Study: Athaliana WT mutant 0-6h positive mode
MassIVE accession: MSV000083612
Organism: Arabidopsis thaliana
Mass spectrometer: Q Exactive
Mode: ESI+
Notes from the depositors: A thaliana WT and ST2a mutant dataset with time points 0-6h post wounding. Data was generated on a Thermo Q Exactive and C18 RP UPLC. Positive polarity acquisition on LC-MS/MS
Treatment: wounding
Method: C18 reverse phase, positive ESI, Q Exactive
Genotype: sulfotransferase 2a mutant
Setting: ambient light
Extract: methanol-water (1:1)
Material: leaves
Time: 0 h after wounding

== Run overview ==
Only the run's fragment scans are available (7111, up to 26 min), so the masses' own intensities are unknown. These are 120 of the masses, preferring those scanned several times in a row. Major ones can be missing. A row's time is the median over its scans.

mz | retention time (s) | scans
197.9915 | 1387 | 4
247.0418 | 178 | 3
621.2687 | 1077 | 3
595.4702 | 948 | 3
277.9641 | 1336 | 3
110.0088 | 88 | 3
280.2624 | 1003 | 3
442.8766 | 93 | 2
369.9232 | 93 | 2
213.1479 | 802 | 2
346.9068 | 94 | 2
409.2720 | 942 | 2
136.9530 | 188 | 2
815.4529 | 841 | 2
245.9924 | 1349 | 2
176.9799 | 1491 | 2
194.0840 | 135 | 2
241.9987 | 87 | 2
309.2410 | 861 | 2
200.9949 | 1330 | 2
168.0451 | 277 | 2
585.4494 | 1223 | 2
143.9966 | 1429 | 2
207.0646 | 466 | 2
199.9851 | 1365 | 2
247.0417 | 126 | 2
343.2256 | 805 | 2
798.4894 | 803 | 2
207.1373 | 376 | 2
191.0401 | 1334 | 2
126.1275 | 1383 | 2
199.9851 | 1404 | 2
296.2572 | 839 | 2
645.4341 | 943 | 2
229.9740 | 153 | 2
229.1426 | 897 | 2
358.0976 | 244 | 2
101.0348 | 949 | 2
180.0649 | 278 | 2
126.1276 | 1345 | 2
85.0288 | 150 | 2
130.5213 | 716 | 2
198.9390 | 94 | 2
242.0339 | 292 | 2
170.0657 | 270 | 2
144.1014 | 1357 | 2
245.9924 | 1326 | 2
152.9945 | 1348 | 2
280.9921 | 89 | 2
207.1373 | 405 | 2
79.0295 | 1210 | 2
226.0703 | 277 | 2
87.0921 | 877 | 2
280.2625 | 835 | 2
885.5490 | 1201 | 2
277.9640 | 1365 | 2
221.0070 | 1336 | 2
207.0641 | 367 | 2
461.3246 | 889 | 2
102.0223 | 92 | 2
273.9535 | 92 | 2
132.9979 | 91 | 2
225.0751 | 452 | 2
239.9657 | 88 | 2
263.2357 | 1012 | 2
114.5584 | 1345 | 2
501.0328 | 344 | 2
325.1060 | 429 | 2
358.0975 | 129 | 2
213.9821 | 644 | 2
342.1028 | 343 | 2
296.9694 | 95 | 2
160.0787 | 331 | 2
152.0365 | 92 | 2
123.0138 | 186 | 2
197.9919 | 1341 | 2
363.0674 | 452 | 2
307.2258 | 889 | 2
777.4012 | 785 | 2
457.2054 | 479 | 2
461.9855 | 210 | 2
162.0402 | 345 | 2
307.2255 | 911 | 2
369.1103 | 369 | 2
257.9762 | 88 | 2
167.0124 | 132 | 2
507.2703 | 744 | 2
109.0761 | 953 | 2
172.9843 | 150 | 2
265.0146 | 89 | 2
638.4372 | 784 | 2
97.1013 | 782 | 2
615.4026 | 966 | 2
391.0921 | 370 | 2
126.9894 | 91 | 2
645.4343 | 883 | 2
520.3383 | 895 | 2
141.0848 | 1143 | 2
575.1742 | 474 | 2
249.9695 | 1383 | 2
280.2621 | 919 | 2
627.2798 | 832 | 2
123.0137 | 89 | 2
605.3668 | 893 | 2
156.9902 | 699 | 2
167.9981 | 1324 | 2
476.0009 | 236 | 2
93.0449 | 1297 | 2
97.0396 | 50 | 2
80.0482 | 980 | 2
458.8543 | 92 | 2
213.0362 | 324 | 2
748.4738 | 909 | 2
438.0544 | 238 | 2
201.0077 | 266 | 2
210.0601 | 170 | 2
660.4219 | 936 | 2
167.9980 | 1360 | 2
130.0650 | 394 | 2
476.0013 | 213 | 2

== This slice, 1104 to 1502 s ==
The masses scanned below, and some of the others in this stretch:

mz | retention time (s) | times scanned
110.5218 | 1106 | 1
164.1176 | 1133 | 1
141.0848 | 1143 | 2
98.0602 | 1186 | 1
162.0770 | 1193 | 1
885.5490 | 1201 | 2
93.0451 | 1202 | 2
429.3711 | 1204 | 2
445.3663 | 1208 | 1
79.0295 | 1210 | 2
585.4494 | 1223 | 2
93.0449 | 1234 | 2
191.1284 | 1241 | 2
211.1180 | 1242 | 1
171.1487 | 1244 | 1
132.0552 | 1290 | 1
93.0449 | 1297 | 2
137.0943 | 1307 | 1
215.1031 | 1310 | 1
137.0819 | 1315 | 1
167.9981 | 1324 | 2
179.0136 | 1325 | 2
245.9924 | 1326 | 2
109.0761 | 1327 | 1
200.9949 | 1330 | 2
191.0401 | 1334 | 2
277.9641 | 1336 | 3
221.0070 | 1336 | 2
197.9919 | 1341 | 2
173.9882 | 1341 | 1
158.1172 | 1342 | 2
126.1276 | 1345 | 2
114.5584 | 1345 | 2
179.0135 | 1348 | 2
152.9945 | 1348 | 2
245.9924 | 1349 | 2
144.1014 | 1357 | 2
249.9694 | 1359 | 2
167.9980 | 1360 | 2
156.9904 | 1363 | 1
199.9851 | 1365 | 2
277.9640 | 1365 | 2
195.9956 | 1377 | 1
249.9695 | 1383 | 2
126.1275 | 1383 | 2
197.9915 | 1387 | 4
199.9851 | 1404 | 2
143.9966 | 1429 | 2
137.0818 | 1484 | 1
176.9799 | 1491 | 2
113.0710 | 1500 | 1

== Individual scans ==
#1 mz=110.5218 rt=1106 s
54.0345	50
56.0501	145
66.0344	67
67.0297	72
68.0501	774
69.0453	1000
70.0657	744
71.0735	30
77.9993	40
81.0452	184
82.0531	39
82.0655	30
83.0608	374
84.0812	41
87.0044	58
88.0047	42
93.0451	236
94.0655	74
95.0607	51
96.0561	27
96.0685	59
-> No annotation.

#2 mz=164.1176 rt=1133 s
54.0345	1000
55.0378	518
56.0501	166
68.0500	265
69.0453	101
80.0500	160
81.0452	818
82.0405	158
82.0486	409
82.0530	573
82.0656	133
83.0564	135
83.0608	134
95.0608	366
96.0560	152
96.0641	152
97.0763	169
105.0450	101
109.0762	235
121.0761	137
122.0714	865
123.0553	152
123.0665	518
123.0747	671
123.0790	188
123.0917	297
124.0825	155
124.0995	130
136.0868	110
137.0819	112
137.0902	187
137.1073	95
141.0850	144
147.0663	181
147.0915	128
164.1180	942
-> C9H14N3+; most likely C9H13N3 as [M+H]+. No structure assigned.
Peaks:
  54.0345 C3H4N+ (C6H10N2 lost)
  56.0501 C3H6N+ (C6H8N2 lost)
  68.0500 C4H6N+ (C5H8N2 lost)
  69.0453 C3H5N2+ (C6H9N lost)
  80.0500 C5H6N+ (C4H8N2 lost)
  81.0452 C4H5N2+ (C5H9N lost)
  82.0405 C3H4N3+ (C6H10 lost)
  82.0656 C5H8N+ (C4H6N2 lost)
  83.0608 C4H7N2+ (C5H7N lost)
  95.0608 C5H7N2+ (C4H7N lost)
  96.0560 C4H6N3+ (C5H8 lost)
  97.0763 C5H9N2+ (C4H5N lost)
  105.0450 C6H5N2+ (C3H9N lost)
  109.0762 C6H9N2+ (C3H5N lost)
  121.0761 C7H9N2+ (C2H5N lost)
  122.0714 C6H8N3+ (C3H6 lost)
  123.0790 C6H9N3+•
  123.0917 C7H11N2+ (C2H3N lost)
  136.0868 C7H10N3+ (C2H4 lost)
  137.1073 C8H13N2+ (HCN lost)
  147.0915 C9H11N2+ (NH3 lost)
  164.1180 C9H14N3+ (precursor)
Ranked candidates for C9H13N3 [M+H]+:
  3-[2-cyanoethyl(prop-2-enyl)amino]propanenitrile, C=CCN(CCC#N)CCC#N: 0.36
  something else: 0.64

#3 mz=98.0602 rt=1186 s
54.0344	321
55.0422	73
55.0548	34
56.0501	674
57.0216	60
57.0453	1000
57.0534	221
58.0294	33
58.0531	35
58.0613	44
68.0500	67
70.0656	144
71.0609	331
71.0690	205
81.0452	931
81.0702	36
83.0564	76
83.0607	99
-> Tentative composition C5H8NO+. The call may need more than this one scan.

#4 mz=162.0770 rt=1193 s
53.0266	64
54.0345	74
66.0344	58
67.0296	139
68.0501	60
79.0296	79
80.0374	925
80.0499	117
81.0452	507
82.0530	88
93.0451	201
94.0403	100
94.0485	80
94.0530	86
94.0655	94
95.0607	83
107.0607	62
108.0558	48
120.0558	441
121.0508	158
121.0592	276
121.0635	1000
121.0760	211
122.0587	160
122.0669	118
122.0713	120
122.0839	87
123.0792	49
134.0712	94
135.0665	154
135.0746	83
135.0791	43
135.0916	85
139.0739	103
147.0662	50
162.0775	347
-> Tentative composition C7H8N5+.
Peaks:
  54.0345 C3H4N+ (C4H4N4 lost)
  66.0344 C4H4N+ (C3H4N4 lost)
  67.0296 C3H3N2+ (C4H5N3 lost)
  68.0501 C4H6N+ (C3H2N4 lost)
  79.0296 C4H3N2+ (C3H5N3 lost)
  80.0374 C4H4N2+•
  80.0499 C5H6N+ (C2H2N4 lost)
  81.0452 C4H5N2+ (C3H3N3 lost)
  93.0451 C5H5N2+ (C2H3N3 lost)
  94.0403 C4H4N3+ (C3H4N2 lost)
  95.0607 C5H7N2+ (C2HN3 lost)
  107.0607 C6H7N2+ (CHN3 lost)
  108.0558 C5H6N3+ (C2H2N2 lost)
  120.0558 C6H6N3+ (CH2N2 lost)
  121.0508 C5H5N4+ (C2H3N lost)
  121.0635 C6H7N3+•
  122.0587 C5H6N4+•
  122.0713 C6H8N3+ (CN2 lost)
  135.0665 C6H7N4+ (HCN lost)
  162.0775 C7H8N5+ (precursor)

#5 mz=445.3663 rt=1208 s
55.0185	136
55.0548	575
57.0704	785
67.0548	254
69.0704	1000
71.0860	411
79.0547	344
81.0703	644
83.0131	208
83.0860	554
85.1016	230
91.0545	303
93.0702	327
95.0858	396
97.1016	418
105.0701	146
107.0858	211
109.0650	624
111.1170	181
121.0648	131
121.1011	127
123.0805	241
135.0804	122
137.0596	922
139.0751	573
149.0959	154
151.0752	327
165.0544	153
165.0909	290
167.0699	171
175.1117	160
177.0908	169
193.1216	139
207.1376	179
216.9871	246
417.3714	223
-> Composition C29H49O3+; not identified further.
Peaks:
  55.0185 C3H3O+
  55.0548 C4H7+
  57.0704 C4H9+
  67.0548 C5H7+
  69.0704 C5H9+
  71.0860 C5H11+
  79.0547 C6H7+
  81.0703 C6H9+
  83.0131 C4H3O2+
  83.0860 C6H11+
  85.1016 C6H13+
  91.0545 C7H7+
  93.0702 C7H9+
  95.0858 C7H11+
  97.1016 C7H13+
  105.0701 C8H9+
  107.0858 C8H11+
  109.0650 C7H9O+
  111.1170 C8H15+
  121.0648 C8H9O+
  121.1011 C9H13+
  123.0805 C8H11O+
  135.0804 C9H11O+
  137.0596 C8H9O2+
  139.0751 C8H11O2+
  149.0959 C10H13O+
  151.0752 C9H11O2+
  165.0544 C9H9O3+
  165.0909 C10H13O2+
  167.0699 C9H11O3+
  175.1117 C12H15O+
  177.0908 C11H13O2+
  207.1376 C13H19O2+

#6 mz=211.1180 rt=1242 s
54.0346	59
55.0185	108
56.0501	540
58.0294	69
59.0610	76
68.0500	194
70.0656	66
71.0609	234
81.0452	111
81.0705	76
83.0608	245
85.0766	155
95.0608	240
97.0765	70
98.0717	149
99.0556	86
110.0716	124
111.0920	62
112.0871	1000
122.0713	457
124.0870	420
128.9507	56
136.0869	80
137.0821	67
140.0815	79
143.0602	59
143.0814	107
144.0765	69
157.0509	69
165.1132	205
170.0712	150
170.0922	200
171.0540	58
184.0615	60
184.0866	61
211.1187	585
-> Composition C9H15N4O2+; not identified further. Another ion of the same compound would help confirm this.
Peaks:
  54.0346 C3H4N+ (C6H11N3O2 lost)
  55.0185 C3H3O+ (C6H12N4O lost)
  56.0501 C3H6N+ (C6H9N3O2 lost)
  58.0294 C2H4NO+ (C7H11N3O lost)
  59.0610 C2H7N2+ (C7H8N2O2 lost)
  68.0500 C4H6N+ (C5H9N3O2 lost)
  70.0656 C4H8N+ (C5H7N3O2 lost)
  71.0609 C3H7N2+ (C6H8N2O2 lost)
  81.0452 C4H5N2+ (C5H10N2O2 lost)
  81.0705 C6H9+ (C3H6N4O2 lost)
  83.0608 C4H7N2+ (C5H8N2O2 lost)
  85.0766 C4H9N2+ (C5H6N2O2 lost)
  95.0608 C5H7N2+ (C4H8N2O2 lost)
  97.0765 C5H9N2+ (C4H6N2O2 lost)
  98.0717 C4H8N3+ (C5H7NO2 lost)
  99.0556 C4H7N2O+ (C5H8N2O lost)
  110.0716 C5H8N3+ (C4H7NO2 lost)
  111.0920 C6H11N2+ (C3H4N2O2 lost)
  112.0871 C5H10N3+ (C4H5NO2 lost)
  122.0713 C6H8N3+ (C3H7NO2 lost)
  124.0870 C6H10N3+ (C3H5NO2 lost)
  136.0869 C7H10N3+ (C2H5NO2 lost)
  137.0821 C6H9N4+ (C3H6O2 lost)
  140.0815 C6H10N3O+ (C3H5NO lost)
  143.0814 C6H11N2O2+ (C3H4N2 lost)
  144.0765 C5H10N3O2+ (C4H5N lost)
  165.1132 C8H13N4+ (CH2O2 lost)
  170.0922 C7H12N3O2+ (C2H3N lost)
  211.1187 C9H15N4O2+ (precursor)

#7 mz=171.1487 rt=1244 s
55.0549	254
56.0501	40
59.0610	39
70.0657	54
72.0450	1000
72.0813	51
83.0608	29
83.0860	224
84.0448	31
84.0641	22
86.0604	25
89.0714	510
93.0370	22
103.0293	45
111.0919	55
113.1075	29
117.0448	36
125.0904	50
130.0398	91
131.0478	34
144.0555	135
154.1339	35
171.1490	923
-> C9H19N2O+; most likely C9H18N2O as [M+H]+. No structure assigned.
Peaks:
  55.0549 C4H7+ (C5H12N2O lost)
  70.0657 C4H8N+ (C5H11NO lost)
  72.0450 C3H6NO+ (C6H13N lost)
  72.0813 C4H10N+ (C5H9NO lost)
  83.0860 C6H11+ (C3H8N2O lost)
  89.0714 C3H9N2O+ (C6H10 lost)
  111.0919 C6H11N2+ (C3H8O lost)
  171.1490 C9H19N2O+ (precursor)
Ranked candidates for C9H18N2O [M+H]+:
  3-Cyclohexyl-1,1-dimethylurea, CN(C)C(=O)NC1CCCCC1: 0.27
  something else: 0.73

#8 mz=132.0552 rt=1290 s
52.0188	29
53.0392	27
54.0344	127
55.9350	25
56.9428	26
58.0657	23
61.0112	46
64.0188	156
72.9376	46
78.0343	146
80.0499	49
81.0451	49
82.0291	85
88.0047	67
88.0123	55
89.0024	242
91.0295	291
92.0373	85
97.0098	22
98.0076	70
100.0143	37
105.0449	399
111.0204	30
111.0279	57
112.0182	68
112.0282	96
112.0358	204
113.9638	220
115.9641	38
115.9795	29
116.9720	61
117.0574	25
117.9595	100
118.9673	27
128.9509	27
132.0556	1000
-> Composition C7H6N3+; not identified further.

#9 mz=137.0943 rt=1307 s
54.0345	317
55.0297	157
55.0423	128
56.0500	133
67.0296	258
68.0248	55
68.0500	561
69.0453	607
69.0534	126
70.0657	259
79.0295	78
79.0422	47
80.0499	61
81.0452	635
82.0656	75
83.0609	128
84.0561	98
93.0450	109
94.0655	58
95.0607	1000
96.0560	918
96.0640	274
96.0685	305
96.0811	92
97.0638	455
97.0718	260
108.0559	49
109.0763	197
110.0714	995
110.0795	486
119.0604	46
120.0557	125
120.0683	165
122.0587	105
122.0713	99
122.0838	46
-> Neutral losses: NH3 to 120.0683. Fragments with one fitting formula: 122.0713 C6H8N3+, 110.0714 C5H8N3+, 109.0763 C6H9N2+, 96.0811 C6H10N+, 96.0560 C4H6N3+, 95.0607 C5H7N2+, 94.0655 C6H8N+, 93.0450 C5H5N2+, 84.0561 C3H6N3+, 83.0609 C4H7N2+, 82.0656 C5H8N+, 81.0452 C4H5N2+, 80.0499 C5H6N+, 79.0295 C4H3N2+, 70.0657 C4H8N+, 69.0453 C3H5N2+, 68.0500 C4H6N+, 67.0296 C3H3N2+.

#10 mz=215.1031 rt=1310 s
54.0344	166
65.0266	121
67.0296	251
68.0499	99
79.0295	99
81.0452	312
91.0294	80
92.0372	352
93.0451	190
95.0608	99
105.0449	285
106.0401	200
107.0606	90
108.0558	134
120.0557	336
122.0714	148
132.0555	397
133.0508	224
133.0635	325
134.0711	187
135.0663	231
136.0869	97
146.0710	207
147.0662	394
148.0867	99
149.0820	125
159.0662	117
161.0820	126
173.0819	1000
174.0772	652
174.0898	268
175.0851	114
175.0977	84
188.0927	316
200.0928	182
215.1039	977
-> Composition C10H11N6+; not identified further. Another ion of the same compound would help confirm this.
Peaks:
  54.0344 C3H4N+ (C7H7N5 lost)
  65.0266 C4H3N+•
  67.0296 C3H3N2+ (C7H8N4 lost)
  68.0499 C4H6N+ (C6H5N5 lost)
  79.0295 C4H3N2+ (C6H8N4 lost)
  81.0452 C4H5N2+ (C6H6N4 lost)
  91.0294 C5H3N2+ (C5H8N4 lost)
  92.0372 C5H4N2+•
  93.0451 C5H5N2+ (C5H6N4 lost)
  95.0608 C5H7N2+ (C5H4N4 lost)
  105.0449 C6H5N2+ (C4H6N4 lost)
  106.0401 C5H4N3+ (C5H7N3 lost)
  107.0606 C6H7N2+ (C4H4N4 lost)
  108.0558 C5H6N3+ (C5H5N3 lost)
  120.0557 C6H6N3+ (C4H5N3 lost)
  122.0714 C6H8N3+ (C4H3N3 lost)
  132.0555 C7H6N3+ (C3H5N3 lost)
  133.0508 C6H5N4+ (C4H6N2 lost)
  133.0635 C7H7N3+•
  134.0711 C7H8N3+ (C3H3N3 lost)
  135.0663 C6H7N4+ (C4H4N2 lost)
  146.0710 C8H8N3+ (C2H3N3 lost)
  147.0662 C7H7N4+ (C3H4N2 lost)
  148.0867 C8H10N3+ (C2HN3 lost)
  149.0820 C7H9N4+ (C3H2N2 lost)
  159.0662 C8H7N4+ (C2H4N2 lost)
  161.0820 C8H9N4+ (C2H2N2 lost)
  173.0819 C9H9N4+ (CH2N2 lost)
  174.0772 C8H8N5+ (C2H3N lost)
  174.0898 C9H10N4+•
  175.0977 C9H11N4+ (CN2 lost)
  188.0927 C9H10N5+ (HCN lost)
  215.1039 C10H11N6+ (precursor)

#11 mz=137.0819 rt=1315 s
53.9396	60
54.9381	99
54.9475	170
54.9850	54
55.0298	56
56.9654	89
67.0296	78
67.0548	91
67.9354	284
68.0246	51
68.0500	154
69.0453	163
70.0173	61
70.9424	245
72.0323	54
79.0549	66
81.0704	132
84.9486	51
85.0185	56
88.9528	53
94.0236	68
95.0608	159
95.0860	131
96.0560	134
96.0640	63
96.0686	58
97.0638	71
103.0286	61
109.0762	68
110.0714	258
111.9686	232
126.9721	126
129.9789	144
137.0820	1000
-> Composition C6H9N4+; not identified further.

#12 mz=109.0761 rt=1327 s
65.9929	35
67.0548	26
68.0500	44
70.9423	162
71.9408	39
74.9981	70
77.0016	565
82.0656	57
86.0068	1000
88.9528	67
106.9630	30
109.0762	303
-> Tentative composition C6H9N2+. May be an in-source fragment. Much of the strong signal is not assigned to this ion.

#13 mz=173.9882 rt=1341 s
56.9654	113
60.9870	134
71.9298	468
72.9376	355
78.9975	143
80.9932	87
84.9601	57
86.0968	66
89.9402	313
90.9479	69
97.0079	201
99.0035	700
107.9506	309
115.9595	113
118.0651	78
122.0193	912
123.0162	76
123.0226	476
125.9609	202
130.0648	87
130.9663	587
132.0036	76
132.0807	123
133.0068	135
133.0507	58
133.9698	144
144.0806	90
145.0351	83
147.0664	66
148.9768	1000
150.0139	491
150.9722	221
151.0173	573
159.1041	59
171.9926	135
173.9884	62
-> Unassigned.

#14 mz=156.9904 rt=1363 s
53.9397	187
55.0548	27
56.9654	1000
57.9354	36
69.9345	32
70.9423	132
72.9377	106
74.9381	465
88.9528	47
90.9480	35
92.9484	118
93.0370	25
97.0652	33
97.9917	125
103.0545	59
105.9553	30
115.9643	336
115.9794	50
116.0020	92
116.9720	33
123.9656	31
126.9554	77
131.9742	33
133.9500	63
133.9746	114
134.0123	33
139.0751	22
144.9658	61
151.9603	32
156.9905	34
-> Reads as inorganic or metal-containing ion.

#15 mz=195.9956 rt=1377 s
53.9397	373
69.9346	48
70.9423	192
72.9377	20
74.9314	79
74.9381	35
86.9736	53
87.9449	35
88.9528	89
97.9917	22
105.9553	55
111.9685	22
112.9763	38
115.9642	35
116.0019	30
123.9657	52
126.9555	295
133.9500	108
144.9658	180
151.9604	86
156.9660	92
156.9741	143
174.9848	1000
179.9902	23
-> Reads as inorganic or metal-containing ion.

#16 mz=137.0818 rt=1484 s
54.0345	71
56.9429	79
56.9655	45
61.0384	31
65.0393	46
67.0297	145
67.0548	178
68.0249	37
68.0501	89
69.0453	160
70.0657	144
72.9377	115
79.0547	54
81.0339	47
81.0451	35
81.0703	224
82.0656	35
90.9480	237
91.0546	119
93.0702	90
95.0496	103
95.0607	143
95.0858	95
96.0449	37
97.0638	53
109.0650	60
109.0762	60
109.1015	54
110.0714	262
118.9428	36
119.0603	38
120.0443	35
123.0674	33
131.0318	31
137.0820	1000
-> Composition C6H9N4+; not identified further.

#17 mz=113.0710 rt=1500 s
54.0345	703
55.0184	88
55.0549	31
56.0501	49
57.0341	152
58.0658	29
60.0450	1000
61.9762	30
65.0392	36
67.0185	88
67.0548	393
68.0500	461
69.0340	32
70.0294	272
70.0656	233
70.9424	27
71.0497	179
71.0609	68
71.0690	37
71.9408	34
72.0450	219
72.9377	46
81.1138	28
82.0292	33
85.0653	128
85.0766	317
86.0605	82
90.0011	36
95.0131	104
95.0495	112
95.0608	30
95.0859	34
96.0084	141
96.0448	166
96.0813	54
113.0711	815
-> Composition C5H9N2O+; not identified further.
Peaks:
  54.0345 C3H4N+ (C2H5NO lost)
  55.0184 C3H3O+ (C2H6N2 lost)
  56.0501 C3H6N+ (C2H3NO lost)
  57.0341 C3H5O+ (C2H4N2 lost)
  60.0450 C2H6NO+ (C3H3N lost)
  67.0185 C4H3O+ (CH6N2 lost)
  68.0500 C4H6N+ (CH3NO lost)
  70.0294 C3H4NO+ (C2H5N lost)
  70.0656 C4H8N+ (HNCO lost)
  71.0497 C4H7O+ (CH2N2 lost)
  71.0609 C3H7N2+ (C2H2O lost)
  72.0450 C3H6NO+ (C2H3N lost)
  85.0766 C4H9N2+ (CO lost)
  86.0605 C4H8NO+ (HCN lost)
  96.0448 C5H6NO+ (NH3 lost)
  113.0711 C5H9N2O+ (precursor)

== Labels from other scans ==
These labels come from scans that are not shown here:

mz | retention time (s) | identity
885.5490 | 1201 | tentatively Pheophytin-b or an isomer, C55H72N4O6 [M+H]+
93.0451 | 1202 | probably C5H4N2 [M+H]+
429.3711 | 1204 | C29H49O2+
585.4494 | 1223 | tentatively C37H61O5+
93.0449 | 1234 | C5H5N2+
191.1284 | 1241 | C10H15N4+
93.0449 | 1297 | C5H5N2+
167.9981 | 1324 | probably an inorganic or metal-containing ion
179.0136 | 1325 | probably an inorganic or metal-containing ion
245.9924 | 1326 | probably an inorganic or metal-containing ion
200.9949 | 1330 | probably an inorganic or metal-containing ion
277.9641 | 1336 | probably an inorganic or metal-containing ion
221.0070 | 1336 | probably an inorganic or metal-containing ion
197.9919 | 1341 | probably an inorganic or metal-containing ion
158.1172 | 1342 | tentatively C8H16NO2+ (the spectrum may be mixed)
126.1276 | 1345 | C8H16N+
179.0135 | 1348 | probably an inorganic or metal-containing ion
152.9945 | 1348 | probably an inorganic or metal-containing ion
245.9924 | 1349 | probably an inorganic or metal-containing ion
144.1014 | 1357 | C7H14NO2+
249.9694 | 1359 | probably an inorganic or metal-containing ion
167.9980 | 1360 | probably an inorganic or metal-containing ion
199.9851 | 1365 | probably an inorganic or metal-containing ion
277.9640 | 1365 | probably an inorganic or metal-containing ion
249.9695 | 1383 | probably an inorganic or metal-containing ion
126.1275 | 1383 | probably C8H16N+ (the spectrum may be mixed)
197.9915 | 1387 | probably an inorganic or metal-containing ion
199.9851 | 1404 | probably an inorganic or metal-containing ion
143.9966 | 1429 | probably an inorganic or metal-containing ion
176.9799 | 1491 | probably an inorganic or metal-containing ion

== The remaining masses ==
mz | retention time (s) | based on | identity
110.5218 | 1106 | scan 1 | unlabelled
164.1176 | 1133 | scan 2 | probably C9H13N3 [M+H]+
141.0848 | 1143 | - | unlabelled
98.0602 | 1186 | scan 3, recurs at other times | tentatively C5H8NO+ (perhaps background, or a peak's tail)
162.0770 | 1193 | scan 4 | tentatively C7H8N5+
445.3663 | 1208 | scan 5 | C29H49O3+
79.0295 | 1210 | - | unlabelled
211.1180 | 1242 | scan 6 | probably C9H15N4O2+
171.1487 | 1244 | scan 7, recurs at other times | probably C9H18N2O [M+H]+ (perhaps background, or a peak's tail)
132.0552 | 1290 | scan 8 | probably C7H6N3+
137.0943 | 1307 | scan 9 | unlabelled
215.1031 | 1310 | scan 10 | probably C10H11N6+
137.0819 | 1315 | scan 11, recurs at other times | probably C6H9N4+ (perhaps background, or a peak's tail)
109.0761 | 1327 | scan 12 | tentatively C6H9N2+ (the spectrum may be mixed)
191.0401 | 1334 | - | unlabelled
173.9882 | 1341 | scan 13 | unlabelled
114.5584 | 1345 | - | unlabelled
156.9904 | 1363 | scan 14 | probably an inorganic or metal-containing ion
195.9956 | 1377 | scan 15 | probably an inorganic or metal-containing ion
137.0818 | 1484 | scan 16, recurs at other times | probably C6H9N4+ (perhaps background, or a peak's tail)
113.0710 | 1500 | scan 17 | C5H9N2O+